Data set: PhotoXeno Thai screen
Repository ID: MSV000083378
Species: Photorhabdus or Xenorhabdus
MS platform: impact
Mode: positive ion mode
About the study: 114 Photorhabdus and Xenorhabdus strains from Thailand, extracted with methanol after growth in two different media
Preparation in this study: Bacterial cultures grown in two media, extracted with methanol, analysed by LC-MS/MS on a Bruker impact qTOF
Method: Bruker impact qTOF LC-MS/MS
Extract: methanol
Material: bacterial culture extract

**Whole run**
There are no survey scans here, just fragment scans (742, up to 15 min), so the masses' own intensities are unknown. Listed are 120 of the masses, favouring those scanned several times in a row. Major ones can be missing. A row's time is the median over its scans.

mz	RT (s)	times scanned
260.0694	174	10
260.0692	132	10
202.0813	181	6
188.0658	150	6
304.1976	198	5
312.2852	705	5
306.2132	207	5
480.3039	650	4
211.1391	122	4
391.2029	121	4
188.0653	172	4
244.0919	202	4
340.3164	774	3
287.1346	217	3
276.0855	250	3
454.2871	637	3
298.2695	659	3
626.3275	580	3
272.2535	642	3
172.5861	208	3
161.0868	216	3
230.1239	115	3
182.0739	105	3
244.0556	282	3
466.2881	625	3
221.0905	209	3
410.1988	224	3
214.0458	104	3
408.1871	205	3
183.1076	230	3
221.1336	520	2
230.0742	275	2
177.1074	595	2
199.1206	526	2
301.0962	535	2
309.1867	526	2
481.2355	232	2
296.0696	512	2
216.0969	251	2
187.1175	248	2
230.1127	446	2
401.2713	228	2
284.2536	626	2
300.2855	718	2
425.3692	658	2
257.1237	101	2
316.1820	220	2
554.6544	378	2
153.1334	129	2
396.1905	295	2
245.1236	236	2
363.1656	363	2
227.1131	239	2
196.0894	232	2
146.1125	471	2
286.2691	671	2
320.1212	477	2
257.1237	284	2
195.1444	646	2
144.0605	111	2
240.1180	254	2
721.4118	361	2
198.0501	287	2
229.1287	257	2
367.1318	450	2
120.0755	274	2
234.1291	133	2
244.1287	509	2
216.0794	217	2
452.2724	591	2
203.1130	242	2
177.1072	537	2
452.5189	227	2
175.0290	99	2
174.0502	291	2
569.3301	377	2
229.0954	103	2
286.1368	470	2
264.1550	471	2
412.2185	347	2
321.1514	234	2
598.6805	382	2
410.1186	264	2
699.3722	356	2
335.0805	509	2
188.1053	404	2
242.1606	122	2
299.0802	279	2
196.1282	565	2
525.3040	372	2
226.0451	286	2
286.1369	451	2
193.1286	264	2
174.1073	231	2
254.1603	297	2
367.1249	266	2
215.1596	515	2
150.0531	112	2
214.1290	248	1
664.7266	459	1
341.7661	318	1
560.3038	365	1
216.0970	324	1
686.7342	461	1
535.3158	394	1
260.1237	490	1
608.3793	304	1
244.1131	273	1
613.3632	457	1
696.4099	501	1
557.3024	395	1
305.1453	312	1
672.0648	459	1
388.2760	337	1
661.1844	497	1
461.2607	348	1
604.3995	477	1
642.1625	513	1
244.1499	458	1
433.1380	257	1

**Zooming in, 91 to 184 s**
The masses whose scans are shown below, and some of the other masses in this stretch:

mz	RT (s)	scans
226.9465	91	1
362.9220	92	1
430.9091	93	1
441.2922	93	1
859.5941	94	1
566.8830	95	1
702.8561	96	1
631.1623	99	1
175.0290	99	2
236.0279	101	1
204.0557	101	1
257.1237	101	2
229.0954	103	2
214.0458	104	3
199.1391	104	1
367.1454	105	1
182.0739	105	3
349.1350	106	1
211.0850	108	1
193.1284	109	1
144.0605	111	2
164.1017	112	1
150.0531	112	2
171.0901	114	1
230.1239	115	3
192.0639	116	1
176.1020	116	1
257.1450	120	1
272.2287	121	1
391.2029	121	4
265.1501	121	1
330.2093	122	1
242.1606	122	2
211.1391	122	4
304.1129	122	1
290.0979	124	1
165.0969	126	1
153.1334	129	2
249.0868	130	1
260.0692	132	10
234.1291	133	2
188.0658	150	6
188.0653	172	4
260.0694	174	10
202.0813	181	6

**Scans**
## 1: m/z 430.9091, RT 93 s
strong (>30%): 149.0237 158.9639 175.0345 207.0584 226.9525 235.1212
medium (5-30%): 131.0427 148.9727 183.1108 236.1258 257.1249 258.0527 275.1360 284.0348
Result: Reads as inorganic or metal-containing ion. A better scan would help confirm this.

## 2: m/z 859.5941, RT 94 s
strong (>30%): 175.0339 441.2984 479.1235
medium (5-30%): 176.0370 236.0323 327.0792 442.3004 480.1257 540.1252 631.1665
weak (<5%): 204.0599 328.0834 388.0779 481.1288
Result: Ion formula probably C52H84NaO8+. A better scan would help confirm this.
Fragment ions: 175.0339 C8H8NaO3+
Candidates for C26H42O4 [2M+Na]+, with the chance of each: Diisononyl phthalate, CC(C)CCCCCCOC(=O)c1ccccc1C(=O)OCCCCCCC(C)C: 0.21; bis(2,4-dimethylheptyl) benzene-1,2-dicarboxylate, CCCC(C)CC(C)COC(=O)c1ccccc1C(=O)OCC(C)CC(C)CCC: 0.08; Bis(3,5,5-trimethylhexyl) phthalate, CC(CCOC(=O)c1ccccc1C(=O)OCCC(C)CC(C)(C)C)CC(C)(C)C: 0.07; Dinonyl phthalate, CCCCCCCCCOC(=O)c1ccccc1C(=O)OCCCCCCCCC: 0.04; bis(2,6-dimethylheptyl) benzene-1,2-dicarboxylate, CC(C)CCCC(C)COC(=O)c1ccccc1C(=O)OCC(C)CCCC(C)C: 0.03; none of these: 0.57

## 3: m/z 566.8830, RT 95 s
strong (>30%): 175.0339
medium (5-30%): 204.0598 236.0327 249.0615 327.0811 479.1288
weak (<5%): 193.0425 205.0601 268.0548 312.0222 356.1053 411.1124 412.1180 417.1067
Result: Reads as salt cluster ion (C8O8F12Na5+). A better scan would help confirm this.

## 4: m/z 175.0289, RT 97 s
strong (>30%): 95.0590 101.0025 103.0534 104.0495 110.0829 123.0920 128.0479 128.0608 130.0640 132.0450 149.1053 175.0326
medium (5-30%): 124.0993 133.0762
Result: Unknown.

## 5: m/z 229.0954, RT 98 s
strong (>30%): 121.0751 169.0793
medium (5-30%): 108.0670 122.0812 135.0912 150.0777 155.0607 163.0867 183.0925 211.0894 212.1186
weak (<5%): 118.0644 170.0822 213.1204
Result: Ion formula probably C13H13N2O2+.
Fragment ions: 183.0925 C12H11N2+; 163.0867 C9H11N2O+; 155.0607 C10H7N2+; 121.0751 C7H9N2+; 118.0644 C8H8N+

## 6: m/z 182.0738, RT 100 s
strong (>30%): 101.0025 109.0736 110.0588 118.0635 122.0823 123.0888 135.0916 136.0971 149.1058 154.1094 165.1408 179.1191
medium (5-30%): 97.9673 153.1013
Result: Formula candidates: C8H12N3S+, score 0.10.

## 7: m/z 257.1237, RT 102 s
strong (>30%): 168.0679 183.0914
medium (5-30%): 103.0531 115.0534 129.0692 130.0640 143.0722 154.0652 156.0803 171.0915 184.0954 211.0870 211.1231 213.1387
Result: Ion formula probably C15H17N2O2+.
Fragment ions: 213.1387 C14H17N2+; 211.1231 C14H15N2+; 211.0870 C13H11N2O+; 183.0914 C12H11N2+; 171.0915 C11H11N2+; 156.0803 C11H10N+; 154.0652 C11H8N+; 130.0640 C9H8N+; 129.0692 C10H9+; 115.0534 C9H7+; 103.0531 C8H7+

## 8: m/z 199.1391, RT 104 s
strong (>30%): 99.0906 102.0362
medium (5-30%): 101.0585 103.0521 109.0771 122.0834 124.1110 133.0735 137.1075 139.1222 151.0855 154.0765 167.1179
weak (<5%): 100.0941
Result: No confident match or formula.

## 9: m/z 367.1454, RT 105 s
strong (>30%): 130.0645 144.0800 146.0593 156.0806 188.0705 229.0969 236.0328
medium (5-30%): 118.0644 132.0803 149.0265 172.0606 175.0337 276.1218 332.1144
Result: Tentatively 1-beta-D-Glucopyranosyl-L-tryptophan, NC(Cc1cn(C2OC(CO)C(O)C(O)C2O)c2ccccc12)C(=O)O (C17H22N2O7, [M+H]+). Likely class: Nucleoside and nucleotide analogues.
Fragment ions: 332.1144 C17H18NO6+; 276.1218 C15H18NO4+; 229.0969 C13H13N2O2+; 188.0705 C11H10NO2+; 175.0337 C5H7N2O5+; 172.0606 C7H10NO4+; 156.0806 C11H10N+; 146.0593 C9H8NO+; 132.0803 C9H10N+; 130.0645 C9H8N+; 118.0644 C8H8N+
Candidates for C17H22N2O7 [M+H]+, with the chance of each: 1-beta-D-Glucopyranosyl-L-tryptophan, NC(Cc1cn(C2OC(CO)C(O)C(O)C2O)c2ccccc12)C(=O)O: 0.69; Tryptophan 2-C-mannoside, NC(Cc1c(C2OC(CO)C(O)C(O)C2O)[nH]c2ccccc12)C(=O)O: 0.09; none of these: 0.22

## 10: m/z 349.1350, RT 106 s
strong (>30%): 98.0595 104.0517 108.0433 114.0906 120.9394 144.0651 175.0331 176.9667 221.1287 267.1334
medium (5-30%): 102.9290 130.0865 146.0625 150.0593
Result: Ion formula probably C17H21N2O6+. Another ion of the same compound would help confirm this.
Fragment ions: 267.1334 C13H19N2O4+; 221.1287 C12H17N2O2+; 175.0331 C5H7N2O5+; 130.0865 C6H12NO2+; 114.0906 C6H12NO+; 108.0433 C6H6NO+; 98.0595 C5H8NO+

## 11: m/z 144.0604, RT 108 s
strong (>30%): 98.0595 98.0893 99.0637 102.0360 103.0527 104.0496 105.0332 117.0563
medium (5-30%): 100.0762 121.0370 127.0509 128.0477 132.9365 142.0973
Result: No confident match or formula.

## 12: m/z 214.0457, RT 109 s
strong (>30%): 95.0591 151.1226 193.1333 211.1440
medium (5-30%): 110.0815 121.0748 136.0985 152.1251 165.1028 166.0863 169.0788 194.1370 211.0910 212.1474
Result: Ion formula probably C10H9NNaO3+. Another ion of the same compound would help confirm this. Some main peaks are unassigned, so the spectrum may be mixed.

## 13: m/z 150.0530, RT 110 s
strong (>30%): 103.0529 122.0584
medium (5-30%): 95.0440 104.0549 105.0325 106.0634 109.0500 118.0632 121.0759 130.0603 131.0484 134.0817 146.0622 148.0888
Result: Ion formula probably C8H8NO2+. A better scan would help confirm this. Some main peaks are unassigned, so the spectrum may be mixed.

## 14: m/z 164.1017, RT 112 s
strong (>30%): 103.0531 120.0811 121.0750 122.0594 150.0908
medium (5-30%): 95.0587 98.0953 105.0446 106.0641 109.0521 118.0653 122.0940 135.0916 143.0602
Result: Small ions: 98.0953 C6H12N+.

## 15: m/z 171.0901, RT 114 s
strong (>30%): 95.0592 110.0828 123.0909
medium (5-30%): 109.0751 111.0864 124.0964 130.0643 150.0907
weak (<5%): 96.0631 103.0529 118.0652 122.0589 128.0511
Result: Ion formula probably C11H11N2+. Another ion of the same compound would help confirm this.

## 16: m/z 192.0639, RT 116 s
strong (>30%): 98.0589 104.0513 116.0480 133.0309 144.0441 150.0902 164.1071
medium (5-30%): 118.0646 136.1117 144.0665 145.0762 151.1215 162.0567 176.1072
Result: Ion formula probably C10H10NO3+. Some main peaks are unassigned, so the spectrum may be mixed.

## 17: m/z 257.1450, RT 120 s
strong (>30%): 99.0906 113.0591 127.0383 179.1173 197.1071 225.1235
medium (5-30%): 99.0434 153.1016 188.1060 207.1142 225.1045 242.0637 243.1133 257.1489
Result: Small ions: 99.0906 C5H11N2+.

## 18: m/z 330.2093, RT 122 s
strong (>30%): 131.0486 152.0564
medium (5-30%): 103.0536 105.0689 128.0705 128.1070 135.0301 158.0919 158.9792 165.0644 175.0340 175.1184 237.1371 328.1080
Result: Not annotated.

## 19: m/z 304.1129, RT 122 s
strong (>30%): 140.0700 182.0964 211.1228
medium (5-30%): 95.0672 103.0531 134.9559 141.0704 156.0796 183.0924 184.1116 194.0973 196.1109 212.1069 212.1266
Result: Formula candidates: C13H23NO3PS+, score 0.18.

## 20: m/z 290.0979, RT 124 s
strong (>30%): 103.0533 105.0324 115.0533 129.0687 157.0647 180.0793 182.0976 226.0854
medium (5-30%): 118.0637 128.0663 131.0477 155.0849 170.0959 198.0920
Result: Reads as calcium adduct ion (CaC18H18O+).

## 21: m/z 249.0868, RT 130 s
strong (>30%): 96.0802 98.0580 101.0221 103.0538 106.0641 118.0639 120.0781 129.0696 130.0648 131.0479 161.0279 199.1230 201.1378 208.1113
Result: Formula candidates: C12H13N2O4+, score 0.18.

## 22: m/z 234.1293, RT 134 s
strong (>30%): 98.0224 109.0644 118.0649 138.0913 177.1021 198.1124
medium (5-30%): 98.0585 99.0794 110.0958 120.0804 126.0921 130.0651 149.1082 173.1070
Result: Likely formula C10H19NO5 ([M+H]+, ion C10H20NO5+). A better scan would help confirm this.
Fragment ions: 198.1124 C10H16NO3+; 138.0913 C8H12NO+; 130.0651 C9H8N+; 126.0921 C7H12NO+; 118.0649 C8H8N+; 110.0958 C7H12N+; 109.0644 C7H9O+; 99.0794 C6H11O+; 98.0585 C5H8NO+; 98.0224 C4H4NO2+
Candidates for C10H19NO5 [M+H]+, with the chance of each: CC(O)C(C)(C)C(O)C(=O)NCCC(=O)O: 0.19; none of these: 0.81

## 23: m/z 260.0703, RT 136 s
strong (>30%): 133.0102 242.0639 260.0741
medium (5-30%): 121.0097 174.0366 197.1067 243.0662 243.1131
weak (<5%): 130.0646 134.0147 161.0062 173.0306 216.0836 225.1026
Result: Formula candidates: C14H14NO2S+, score 0.32.

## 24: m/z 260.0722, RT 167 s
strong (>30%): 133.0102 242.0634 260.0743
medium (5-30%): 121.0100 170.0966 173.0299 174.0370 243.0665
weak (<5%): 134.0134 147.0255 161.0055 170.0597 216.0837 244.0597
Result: Tentatively O=C(O)c1nc(CC2CC2)sc1-c1ccccc1 (C14H13NO2S, [M+H]+).
Fragment ions: 260.0743 C14H14NO2S+ precursor; 242.0634 C14H12NOS+; 216.0837 C13H14NS+; 174.0370 C10H8NS+; 170.0966 C12H12N+; 170.0597 C11H8NO+; 161.0055 C9H5OS+; 147.0255 C9H7S+; 133.0102 C8H5S+; 121.0100 C7H5S+
Candidates for C14H13NO2S [M+H]+, with the chance of each: O=C(O)c1nc(CC2CC2)sc1-c1ccccc1: 0.57; O=C(O)c1sc(CC2CC2)nc1-c1ccccc1: 0.08; CC1CC1c1nc(-c2ccccc2)c(C(=O)O)s1: 0.07; none of these: 0.28

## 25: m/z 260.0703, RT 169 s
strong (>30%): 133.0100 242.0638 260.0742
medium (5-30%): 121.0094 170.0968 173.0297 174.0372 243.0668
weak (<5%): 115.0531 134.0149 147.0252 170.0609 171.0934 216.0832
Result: Tentatively O=C(O)c1nc(CC2CC2)sc1-c1ccccc1 (C14H13NO2S, [M+H]+). A better scan would help confirm this.
Fragment ions: 260.0742 C14H14NO2S+ precursor; 242.0638 C14H12NOS+; 216.0832 C13H14NS+; 174.0372 C10H8NS+; 170.0968 C12H12N+; 147.0252 C9H7S+; 133.0100 C8H5S+; 121.0094 C7H5S+; 115.0531 C9H7+
Candidates for C14H13NO2S [M+H]+, with the chance of each: O=C(O)c1nc(CC2CC2)sc1-c1ccccc1: 0.53; O=C(O)c1sc(CC2CC2)nc1-c1ccccc1: 0.07; CC1CC1c1nc(-c2ccccc2)c(C(=O)O)s1: 0.06; none of these: 0.34

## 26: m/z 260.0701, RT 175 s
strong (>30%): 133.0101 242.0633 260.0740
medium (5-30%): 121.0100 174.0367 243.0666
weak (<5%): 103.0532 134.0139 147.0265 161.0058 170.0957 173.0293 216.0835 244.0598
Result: Likely formula C14H13NO2S ([M+H]+, ion C14H14NO2S+). A better scan would help confirm this.
Fragment ions: 260.0740 C14H14NO2S+ precursor; 242.0633 C14H12NOS+; 216.0835 C13H14NS+; 174.0367 C10H8NS+; 170.0957 C12H12N+; 161.0058 C9H5OS+; 147.0265 C9H7S+; 133.0101 C8H5S+; 121.0100 C7H5S+; 103.0532 C8H7+
Candidates for C14H13NO2S [M+H]+, with the chance of each: O=C(O)c1nc(CC2CC2)sc1-c1ccccc1: 0.46; O=C(O)c1sc(CC2CC2)nc1-c1ccccc1: 0.06; CC1CC1c1nc(-c2ccccc2)c(C(=O)O)s1: 0.06; none of these: 0.42

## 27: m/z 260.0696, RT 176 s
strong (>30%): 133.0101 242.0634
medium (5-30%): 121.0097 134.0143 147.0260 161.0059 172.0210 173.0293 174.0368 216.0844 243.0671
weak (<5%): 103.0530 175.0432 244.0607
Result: Tentatively O=C(O)c1nc(CC2CC2)sc1-c1ccccc1 (C14H13NO2S, [M+H]+). A better scan would help confirm this.
Fragment ions: 242.0634 C14H12NOS+; 216.0844 C13H14NS+; 174.0368 C10H8NS+; 172.0210 C10H6NS+; 161.0059 C9H5OS+; 147.0260 C9H7S+; 133.0101 C8H5S+; 121.0097 C7H5S+; 103.0530 C8H7+
Candidates for C14H13NO2S [M+H]+, with the chance of each: O=C(O)c1nc(CC2CC2)sc1-c1ccccc1: 0.50; O=C(O)c1sc(CC2CC2)nc1-c1ccccc1: 0.06; CC1CC1c1nc(-c2ccccc2)c(C(=O)O)s1: 0.06; none of these: 0.38

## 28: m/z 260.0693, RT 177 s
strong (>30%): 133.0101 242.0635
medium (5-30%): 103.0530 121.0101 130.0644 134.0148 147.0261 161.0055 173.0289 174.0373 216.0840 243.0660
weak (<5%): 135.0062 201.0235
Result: Tentatively O=C(O)c1nc(CC2CC2)sc1-c1ccccc1 (C14H13NO2S, [M+H]+). Likely class: Azoles.
Fragment ions: 242.0635 C14H12NOS+; 216.0840 C13H14NS+; 174.0373 C10H8NS+; 161.0055 C9H5OS+; 147.0261 C9H7S+; 133.0101 C8H5S+; 130.0644 C9H8N+; 121.0101 C7H5S+; 103.0530 C8H7+
Candidates for C14H13NO2S [M+H]+, with the chance of each: O=C(O)c1nc(CC2CC2)sc1-c1ccccc1: 0.58; O=C(O)c1sc(CC2CC2)nc1-c1ccccc1: 0.08; CC1CC1c1nc(-c2ccccc2)c(C(=O)O)s1: 0.07; none of these: 0.27

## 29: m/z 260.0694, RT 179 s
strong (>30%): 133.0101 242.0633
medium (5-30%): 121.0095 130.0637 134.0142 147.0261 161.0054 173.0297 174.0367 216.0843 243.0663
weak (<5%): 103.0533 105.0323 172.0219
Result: Tentatively O=C(O)c1nc(CC2CC2)sc1-c1ccccc1 (C14H13NO2S, [M+H]+). Likely class: Azoles.
Fragment ions: 242.0633 C14H12NOS+; 216.0843 C13H14NS+; 174.0367 C10H8NS+; 172.0219 C10H6NS+; 161.0054 C9H5OS+; 147.0261 C9H7S+; 133.0101 C8H5S+; 130.0637 C9H8N+; 121.0095 C7H5S+; 105.0323 C7H5O+; 103.0533 C8H7+
Candidates for C14H13NO2S [M+H]+, with the chance of each: O=C(O)c1nc(CC2CC2)sc1-c1ccccc1: 0.58; O=C(O)c1sc(CC2CC2)nc1-c1ccccc1: 0.08; CC1CC1c1nc(-c2ccccc2)c(C(=O)O)s1: 0.07; none of these: 0.27

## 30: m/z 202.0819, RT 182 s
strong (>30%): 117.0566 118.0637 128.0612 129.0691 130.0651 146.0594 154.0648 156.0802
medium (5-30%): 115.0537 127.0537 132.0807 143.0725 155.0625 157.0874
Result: Likely formula C12H11NO2 ([M+H]+, ion C12H12NO2+).
Fragment ions: 156.0802 C11H10N+; 154.0648 C11H8N+; 146.0594 C9H8NO+; 132.0807 C9H10N+; 130.0651 C9H8N+; 129.0691 C10H9+; 127.0537 C10H7+; 118.0637 C8H8N+; 115.0537 C9H7+

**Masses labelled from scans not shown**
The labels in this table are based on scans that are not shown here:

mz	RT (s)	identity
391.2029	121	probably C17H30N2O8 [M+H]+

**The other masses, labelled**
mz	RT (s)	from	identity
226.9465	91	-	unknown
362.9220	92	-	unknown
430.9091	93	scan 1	probably an inorganic or metal-containing ion
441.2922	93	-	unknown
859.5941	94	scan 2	tentatively C52H84NaO8+
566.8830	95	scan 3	probably a salt cluster ion
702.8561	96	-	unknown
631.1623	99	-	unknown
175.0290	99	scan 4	unknown
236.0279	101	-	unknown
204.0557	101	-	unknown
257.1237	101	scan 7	tentatively C15H17N2O2+
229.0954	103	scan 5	tentatively C13H13N2O2+
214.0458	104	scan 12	tentatively C10H9NNaO3+ (the spectrum may be mixed)
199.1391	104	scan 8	unknown
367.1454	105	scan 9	tentatively 1-beta-D-Glucopyranosyl-L-tryptophan, C17H22N2O7 [M+H]+
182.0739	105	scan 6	unknown
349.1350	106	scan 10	tentatively C17H21N2O6+
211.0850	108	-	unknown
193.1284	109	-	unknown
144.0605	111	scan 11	unknown
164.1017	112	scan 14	unknown
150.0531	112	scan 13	tentatively C8H8NO2+ (the spectrum may be mixed)
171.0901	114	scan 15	tentatively C11H11N2+
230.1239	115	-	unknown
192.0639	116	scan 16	tentatively C10H10NO3+ (the spectrum may be mixed)
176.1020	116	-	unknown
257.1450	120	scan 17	unknown
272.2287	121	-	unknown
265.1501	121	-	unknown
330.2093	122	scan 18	unknown
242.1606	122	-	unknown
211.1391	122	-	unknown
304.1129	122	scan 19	unknown
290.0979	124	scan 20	probably a calcium adduct ion
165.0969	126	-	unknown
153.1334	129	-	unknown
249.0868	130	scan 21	unknown
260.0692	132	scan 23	unknown
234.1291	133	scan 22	probably C10H19NO5 [M+H]+
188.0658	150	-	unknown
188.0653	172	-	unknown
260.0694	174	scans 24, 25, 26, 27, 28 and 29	tentatively O=C(O)c1nc(CC2CC2)sc1-c1ccccc1, C14H13NO2S [M+H]+
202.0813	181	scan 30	probably C12H11NO2 [M+H]+